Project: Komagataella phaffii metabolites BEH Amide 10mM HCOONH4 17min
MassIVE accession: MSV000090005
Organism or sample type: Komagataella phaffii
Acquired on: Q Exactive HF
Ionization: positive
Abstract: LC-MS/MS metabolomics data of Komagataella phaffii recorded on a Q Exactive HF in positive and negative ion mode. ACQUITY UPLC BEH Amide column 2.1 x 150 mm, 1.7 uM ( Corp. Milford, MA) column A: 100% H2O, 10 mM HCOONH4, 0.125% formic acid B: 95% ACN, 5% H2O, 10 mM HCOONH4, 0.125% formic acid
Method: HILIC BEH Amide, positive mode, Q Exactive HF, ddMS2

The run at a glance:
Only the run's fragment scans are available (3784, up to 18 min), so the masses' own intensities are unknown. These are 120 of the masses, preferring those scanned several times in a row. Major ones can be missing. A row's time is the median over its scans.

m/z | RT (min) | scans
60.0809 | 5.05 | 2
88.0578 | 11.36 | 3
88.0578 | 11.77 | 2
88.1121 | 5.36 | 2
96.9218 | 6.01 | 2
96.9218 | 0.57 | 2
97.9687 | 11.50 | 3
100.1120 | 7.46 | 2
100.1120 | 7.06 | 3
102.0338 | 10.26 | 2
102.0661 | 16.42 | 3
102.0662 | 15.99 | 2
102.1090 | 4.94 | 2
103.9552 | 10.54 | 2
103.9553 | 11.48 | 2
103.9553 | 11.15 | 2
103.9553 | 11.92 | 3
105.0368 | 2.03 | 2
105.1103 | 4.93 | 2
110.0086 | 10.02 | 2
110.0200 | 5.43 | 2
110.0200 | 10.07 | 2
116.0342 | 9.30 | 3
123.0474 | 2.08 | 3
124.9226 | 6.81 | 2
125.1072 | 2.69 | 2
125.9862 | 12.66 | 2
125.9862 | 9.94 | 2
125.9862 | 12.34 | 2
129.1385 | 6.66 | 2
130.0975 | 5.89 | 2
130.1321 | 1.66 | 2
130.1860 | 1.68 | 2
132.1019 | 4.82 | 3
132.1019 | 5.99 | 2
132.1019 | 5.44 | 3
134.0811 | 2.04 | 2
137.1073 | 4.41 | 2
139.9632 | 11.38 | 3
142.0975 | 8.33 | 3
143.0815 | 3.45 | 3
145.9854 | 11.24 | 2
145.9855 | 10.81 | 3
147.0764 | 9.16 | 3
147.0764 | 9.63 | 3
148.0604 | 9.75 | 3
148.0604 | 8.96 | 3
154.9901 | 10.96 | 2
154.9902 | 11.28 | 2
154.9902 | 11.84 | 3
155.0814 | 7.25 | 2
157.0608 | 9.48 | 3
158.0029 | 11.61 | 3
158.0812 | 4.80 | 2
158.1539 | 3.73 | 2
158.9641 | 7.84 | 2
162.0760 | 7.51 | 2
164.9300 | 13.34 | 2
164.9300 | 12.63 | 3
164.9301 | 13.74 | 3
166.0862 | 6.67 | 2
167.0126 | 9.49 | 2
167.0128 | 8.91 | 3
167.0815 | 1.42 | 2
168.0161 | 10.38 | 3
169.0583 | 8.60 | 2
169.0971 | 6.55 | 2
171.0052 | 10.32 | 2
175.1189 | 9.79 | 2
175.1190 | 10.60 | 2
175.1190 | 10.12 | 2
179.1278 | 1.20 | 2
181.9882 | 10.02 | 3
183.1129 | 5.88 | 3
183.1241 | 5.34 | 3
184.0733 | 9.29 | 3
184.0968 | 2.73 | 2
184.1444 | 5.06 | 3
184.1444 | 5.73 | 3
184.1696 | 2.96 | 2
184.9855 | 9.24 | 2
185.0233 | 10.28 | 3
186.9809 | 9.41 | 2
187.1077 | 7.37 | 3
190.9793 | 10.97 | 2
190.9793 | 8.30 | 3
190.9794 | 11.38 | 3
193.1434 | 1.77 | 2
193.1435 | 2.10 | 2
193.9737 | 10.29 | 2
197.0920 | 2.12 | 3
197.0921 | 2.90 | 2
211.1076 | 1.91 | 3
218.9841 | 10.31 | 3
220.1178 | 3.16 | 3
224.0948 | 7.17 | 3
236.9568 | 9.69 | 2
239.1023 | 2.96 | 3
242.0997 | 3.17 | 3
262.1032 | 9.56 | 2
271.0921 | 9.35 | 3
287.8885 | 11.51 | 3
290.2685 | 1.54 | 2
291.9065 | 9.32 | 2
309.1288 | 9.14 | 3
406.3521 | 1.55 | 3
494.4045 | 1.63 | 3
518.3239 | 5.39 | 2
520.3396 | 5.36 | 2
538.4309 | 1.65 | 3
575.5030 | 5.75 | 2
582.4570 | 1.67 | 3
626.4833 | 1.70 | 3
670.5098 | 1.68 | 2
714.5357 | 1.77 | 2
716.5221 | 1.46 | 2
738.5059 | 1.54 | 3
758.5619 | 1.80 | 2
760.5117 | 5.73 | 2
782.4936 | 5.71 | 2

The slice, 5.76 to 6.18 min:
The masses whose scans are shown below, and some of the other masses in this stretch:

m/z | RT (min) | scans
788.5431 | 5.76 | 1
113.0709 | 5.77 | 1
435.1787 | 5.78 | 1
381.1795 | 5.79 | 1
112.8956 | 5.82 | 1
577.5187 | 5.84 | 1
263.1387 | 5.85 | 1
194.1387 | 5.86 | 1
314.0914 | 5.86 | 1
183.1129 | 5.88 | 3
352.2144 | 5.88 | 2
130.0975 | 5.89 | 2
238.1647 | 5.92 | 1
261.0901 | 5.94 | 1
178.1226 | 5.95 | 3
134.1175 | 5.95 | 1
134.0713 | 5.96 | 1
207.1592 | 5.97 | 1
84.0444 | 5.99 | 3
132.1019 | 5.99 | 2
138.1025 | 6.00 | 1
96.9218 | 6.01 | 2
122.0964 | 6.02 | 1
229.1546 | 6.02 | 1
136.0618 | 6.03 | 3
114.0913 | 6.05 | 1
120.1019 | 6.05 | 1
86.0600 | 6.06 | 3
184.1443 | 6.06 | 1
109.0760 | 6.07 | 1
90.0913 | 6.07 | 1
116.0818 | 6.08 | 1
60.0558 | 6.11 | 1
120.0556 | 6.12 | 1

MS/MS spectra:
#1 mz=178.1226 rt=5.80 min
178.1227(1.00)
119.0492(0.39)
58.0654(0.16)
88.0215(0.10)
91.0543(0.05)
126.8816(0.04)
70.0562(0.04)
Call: The ion is C11H16NO+.
Candidates for C11H16NO [M]+, with the chance of each:
(3-formylphenyl)methyl-trimethylazanium, C[N+](C)(C)Cc1cccc(C=O)c1: 17%
(2-formylphenyl)methyl-trimethylazanium, C[N+](C)(C)Cc1ccccc1C=O: 17%
trimethyl(phenacyl)azanium, C[N+](C)(C)CC(=O)c1ccccc1: 16%
(4-formylphenyl)methyl-trimethylazanium, C[N+](C)(C)Cc1ccc(C=O)cc1: 4%
not listed: 46%
Assigned peaks:
178.1227: C11H16NO+ precursor
119.0492: C8H7O+
91.0543: C7H7+
58.0654: C3H8N+

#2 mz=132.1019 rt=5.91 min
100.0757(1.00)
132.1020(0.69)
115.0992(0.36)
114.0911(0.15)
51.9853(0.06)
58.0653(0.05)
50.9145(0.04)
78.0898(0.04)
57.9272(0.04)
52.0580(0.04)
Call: The ion is C6H14NO2+.
Assigned peaks:
132.1020: C6H14NO2+ precursor
114.0911: C6H12NO+
100.0757: C5H10NO+
58.0653: C3H8N+

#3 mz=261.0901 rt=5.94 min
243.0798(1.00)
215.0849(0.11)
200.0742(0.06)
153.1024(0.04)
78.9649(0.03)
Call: C10H17N2O4S+; most likely C10H16N2O4S as [M+H]+. No structure assigned. Likely class: Biotin and derivatives.
Candidates for C10H16N2O4S [M+H]+, with the chance of each:
Biotin sulfoxide, O=C(O)CCCCC1C2NC(=O)NC2C[S+]1[O-]: 46%
not listed: 54%
Assigned peaks:
243.0798: C10H15N2O3S+
215.0849: C9H15N2O2S+
200.0742: C9H14NO2S+
153.1024: C8H13N2O+

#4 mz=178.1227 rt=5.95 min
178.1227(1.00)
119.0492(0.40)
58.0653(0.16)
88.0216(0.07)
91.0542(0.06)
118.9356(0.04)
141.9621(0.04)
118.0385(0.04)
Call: The ion is C11H16NO+.
Candidates for C11H16NO [M]+, with the chance of each:
(3-formylphenyl)methyl-trimethylazanium, C[N+](C)(C)Cc1cccc(C=O)c1: 17%
(2-formylphenyl)methyl-trimethylazanium, C[N+](C)(C)Cc1ccccc1C=O: 17%
trimethyl(phenacyl)azanium, C[N+](C)(C)CC(=O)c1ccccc1: 16%
(4-formylphenyl)methyl-trimethylazanium, C[N+](C)(C)Cc1ccc(C=O)cc1: 4%
not listed: 46%
Assigned peaks:
178.1227: C11H16NO+ precursor
119.0492: C8H7O+
91.0542: C7H7+
58.0653: C3H8N+

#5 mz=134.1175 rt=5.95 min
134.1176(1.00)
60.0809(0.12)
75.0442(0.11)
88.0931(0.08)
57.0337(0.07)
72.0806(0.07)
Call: The ion is C6H16NO2+. Likely class: Organonitrogen compounds.
Candidates for C6H16NO2 [M]+, with the chance of each:
2,3-dihydroxypropyl(trimethyl)azanium, C[N+](C)(C)CC(O)CO: 20%
2-hydroperoxypropyl(trimethyl)azanium, CC(C[N+](C)(C)C)OO: 4%
not listed: 76%
Assigned peaks:
134.1176: C6H16NO2+ precursor
75.0442: C3H7O2+
72.0806: C4H10N+
60.0809: C3H10N+
57.0337: C3H5O+

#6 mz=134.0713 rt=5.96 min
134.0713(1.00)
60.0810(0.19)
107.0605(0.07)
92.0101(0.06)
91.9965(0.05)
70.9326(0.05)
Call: C7H8N3+; most likely C7H7N3 as [M+H]+. No structure assigned.

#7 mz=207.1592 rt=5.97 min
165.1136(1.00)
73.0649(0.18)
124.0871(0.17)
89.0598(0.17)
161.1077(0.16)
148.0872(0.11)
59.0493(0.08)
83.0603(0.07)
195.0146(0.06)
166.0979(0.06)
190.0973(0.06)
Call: C10H23O4+; most likely C10H22O4 as [M+H]+. No structure assigned.

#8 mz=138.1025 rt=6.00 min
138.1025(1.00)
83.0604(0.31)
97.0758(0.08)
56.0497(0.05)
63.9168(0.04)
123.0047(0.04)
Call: C7H12N3+; most likely C7H11N3 as [M+H]+. No structure assigned.
Assigned peaks:
138.1025: C7H12N3+ precursor
97.0758: C5H9N2+
83.0604: C4H7N2+
56.0497: C3H6N+

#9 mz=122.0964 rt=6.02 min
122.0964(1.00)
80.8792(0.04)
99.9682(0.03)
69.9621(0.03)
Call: The ion is C8H12N+.

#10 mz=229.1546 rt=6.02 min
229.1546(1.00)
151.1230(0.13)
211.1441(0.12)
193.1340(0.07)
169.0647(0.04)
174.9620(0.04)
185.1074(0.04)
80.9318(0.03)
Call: The ion is C11H21N2O3+.
Candidates for C11H20N2O3 [M+H]+, with the chance of each:
6-(5-ethyl-2-oxoimidazolidin-4-yl)hexanoic acid, CCC1NC(=O)NC1CCCCCC(=O)O: 12%
not listed: 88%
Assigned peaks:
229.1546: C11H21N2O3+ precursor
211.1441: C11H19N2O2+
193.1340: C11H17N2O+
151.1230: C9H15N2+

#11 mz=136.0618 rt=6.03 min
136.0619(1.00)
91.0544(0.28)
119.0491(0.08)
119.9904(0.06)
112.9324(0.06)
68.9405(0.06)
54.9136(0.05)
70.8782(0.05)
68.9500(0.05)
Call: Best ion formula, uncertain: C5H6N5+.

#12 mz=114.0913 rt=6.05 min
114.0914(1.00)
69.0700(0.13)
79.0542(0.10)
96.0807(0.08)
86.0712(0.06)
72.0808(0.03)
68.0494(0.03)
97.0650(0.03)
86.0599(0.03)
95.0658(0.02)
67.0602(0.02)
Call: The ion is C6H12NO+.
Assigned peaks:
114.0914: C6H12NO+ precursor
97.0650: C6H9O+
96.0807: C6H10N+
86.0599: C4H8NO+
79.0542: C6H7+
72.0808: C4H10N+
69.0700: C5H9+
68.0494: C4H6N+

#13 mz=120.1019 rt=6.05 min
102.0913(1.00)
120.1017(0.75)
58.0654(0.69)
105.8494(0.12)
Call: [M+H]+ of C5H13NO2, probably Methyldiethanolamine, CN(CCO)CCO. Likely class: Organonitrogen compounds.
Candidates for C5H13NO2 [M+H]+, with the chance of each:
Methyldiethanolamine, CN(CCO)CCO: 70%
not listed: 30%
Assigned peaks:
120.1017: C5H14NO2+ precursor
102.0913: C5H12NO+
58.0654: C3H8N+

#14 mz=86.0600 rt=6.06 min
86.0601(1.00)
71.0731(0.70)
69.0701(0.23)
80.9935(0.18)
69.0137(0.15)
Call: Best ion formula, uncertain: C4H8NO+.

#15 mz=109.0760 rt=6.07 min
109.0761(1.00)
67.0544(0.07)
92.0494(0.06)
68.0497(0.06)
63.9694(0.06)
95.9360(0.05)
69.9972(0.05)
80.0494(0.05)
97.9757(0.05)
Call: The ion is C6H9N2+.
Assigned peaks:
109.0761: C6H9N2+ precursor
92.0494: C6H6N+
80.0494: C5H6N+
68.0497: C4H6N+
67.0544: C5H7+

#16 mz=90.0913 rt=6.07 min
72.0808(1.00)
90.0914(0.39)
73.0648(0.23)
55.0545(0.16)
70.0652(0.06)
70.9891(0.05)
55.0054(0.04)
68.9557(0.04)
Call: C4H12NO+; most likely C4H11NO as [M+H]+. No structure assigned. Likely class: Organonitrogen compounds.
Candidates for C4H11NO [M+H]+, with the chance of each:
Dimethylethanolamine, CN(C)CCO: 40%
4-Amino-1-butanol, NCCCCO: 9%
3-aminobutan-2-ol, CC(N)C(C)O: 4%
not listed: 47%
Assigned peaks:
90.0914: C4H12NO+ precursor
73.0648: C4H9O+
72.0808: C4H10N+
55.0545: C4H7+

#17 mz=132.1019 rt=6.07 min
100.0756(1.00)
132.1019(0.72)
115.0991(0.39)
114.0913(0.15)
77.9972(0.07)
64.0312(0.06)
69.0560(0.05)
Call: The ion is C6H14NO2+.
Assigned peaks:
132.1019: C6H14NO2+ precursor
114.0913: C6H12NO+
100.0756: C5H10NO+

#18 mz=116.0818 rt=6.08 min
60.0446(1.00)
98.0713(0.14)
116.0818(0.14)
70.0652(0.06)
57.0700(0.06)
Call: C4H10N3O+; most likely C4H9N3O as [M+H]+. No structure assigned.
Assigned peaks:
116.0818: C4H10N3O+ precursor
98.0713: C4H8N3+
60.0446: C2H6NO+

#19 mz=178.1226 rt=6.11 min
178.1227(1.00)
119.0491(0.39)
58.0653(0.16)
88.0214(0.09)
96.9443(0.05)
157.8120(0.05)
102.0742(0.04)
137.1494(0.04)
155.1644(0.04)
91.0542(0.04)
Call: Best ion formula, uncertain: C11H16NO+. The call may need more than this one scan.
Candidates for C11H16NO [M]+, with the chance of each:
trimethyl(phenacyl)azanium, C[N+](C)(C)CC(=O)c1ccccc1: 28%
(2-formylphenyl)methyl-trimethylazanium, C[N+](C)(C)Cc1ccccc1C=O: 17%
(3-formylphenyl)methyl-trimethylazanium, C[N+](C)(C)Cc1cccc(C=O)c1: 5%
[(E)-2-(4-hydroxyphenyl)ethenyl]-trimethylazanium, C[N+](C)(C)C=Cc1ccc(O)cc1: 4%
not listed: 46%
Assigned peaks:
178.1227: C11H16NO+ precursor
119.0491: C8H7O+
91.0542: C7H7+
58.0653: C3H8N+

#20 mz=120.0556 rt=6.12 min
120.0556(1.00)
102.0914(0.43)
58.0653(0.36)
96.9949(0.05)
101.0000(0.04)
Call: Best ion formula, uncertain: C6H6N3+.

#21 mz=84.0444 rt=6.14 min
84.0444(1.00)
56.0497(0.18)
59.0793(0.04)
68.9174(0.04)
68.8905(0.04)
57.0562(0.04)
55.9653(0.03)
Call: C4H6NO+; most likely C4H5NO as [M+H]+. No structure assigned.

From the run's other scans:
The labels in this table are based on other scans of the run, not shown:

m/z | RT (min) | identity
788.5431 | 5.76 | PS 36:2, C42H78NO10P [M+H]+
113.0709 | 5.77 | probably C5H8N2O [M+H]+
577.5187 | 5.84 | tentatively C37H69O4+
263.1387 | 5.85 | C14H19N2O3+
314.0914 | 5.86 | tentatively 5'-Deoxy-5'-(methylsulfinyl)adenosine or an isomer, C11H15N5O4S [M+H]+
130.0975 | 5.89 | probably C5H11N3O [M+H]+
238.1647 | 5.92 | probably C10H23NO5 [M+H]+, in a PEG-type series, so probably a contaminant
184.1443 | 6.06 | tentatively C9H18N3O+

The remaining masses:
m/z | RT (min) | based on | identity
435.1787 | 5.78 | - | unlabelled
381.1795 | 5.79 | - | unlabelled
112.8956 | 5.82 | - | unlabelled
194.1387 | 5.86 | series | probably a PEG-type polymer or detergent, one of a series with steps of C2H4O
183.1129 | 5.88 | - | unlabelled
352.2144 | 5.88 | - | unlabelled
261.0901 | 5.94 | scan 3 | probably C10H16N2O4S [M+H]+
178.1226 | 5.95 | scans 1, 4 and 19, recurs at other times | C11H16NO+ (perhaps background, or a peak's tail)
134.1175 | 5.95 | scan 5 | C6H16NO2+
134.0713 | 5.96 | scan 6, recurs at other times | probably C7H7N3 [M+H]+ (perhaps background, or a peak's tail)
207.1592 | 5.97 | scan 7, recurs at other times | probably C10H22O4 [M+H]+ (perhaps background, or a peak's tail)
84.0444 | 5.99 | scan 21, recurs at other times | probably C4H5NO [M+H]+ (perhaps background, or a peak's tail)
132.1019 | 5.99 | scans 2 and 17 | C6H14NO2+
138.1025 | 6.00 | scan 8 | probably C7H11N3 [M+H]+
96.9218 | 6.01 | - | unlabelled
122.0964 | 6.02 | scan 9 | probably C8H12N+
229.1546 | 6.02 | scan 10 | C11H21N2O3+
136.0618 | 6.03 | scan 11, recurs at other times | tentatively C5H6N5+ (perhaps background, or a peak's tail)
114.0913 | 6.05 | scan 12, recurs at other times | C6H12NO+ (perhaps background, or a peak's tail)
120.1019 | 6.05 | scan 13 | likely Methyldiethanolamine, C5H13NO2 [M+H]+, usually a lab contaminant
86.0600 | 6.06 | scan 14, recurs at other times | tentatively C4H8NO+ (perhaps background, or a peak's tail)
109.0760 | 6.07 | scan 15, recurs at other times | C6H9N2+ (perhaps background, or a peak's tail)
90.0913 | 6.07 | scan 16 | probably C4H11NO [M+H]+
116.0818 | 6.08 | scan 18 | probably C4H9N3O [M+H]+
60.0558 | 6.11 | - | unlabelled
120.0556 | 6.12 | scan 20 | tentatively C6H6N3+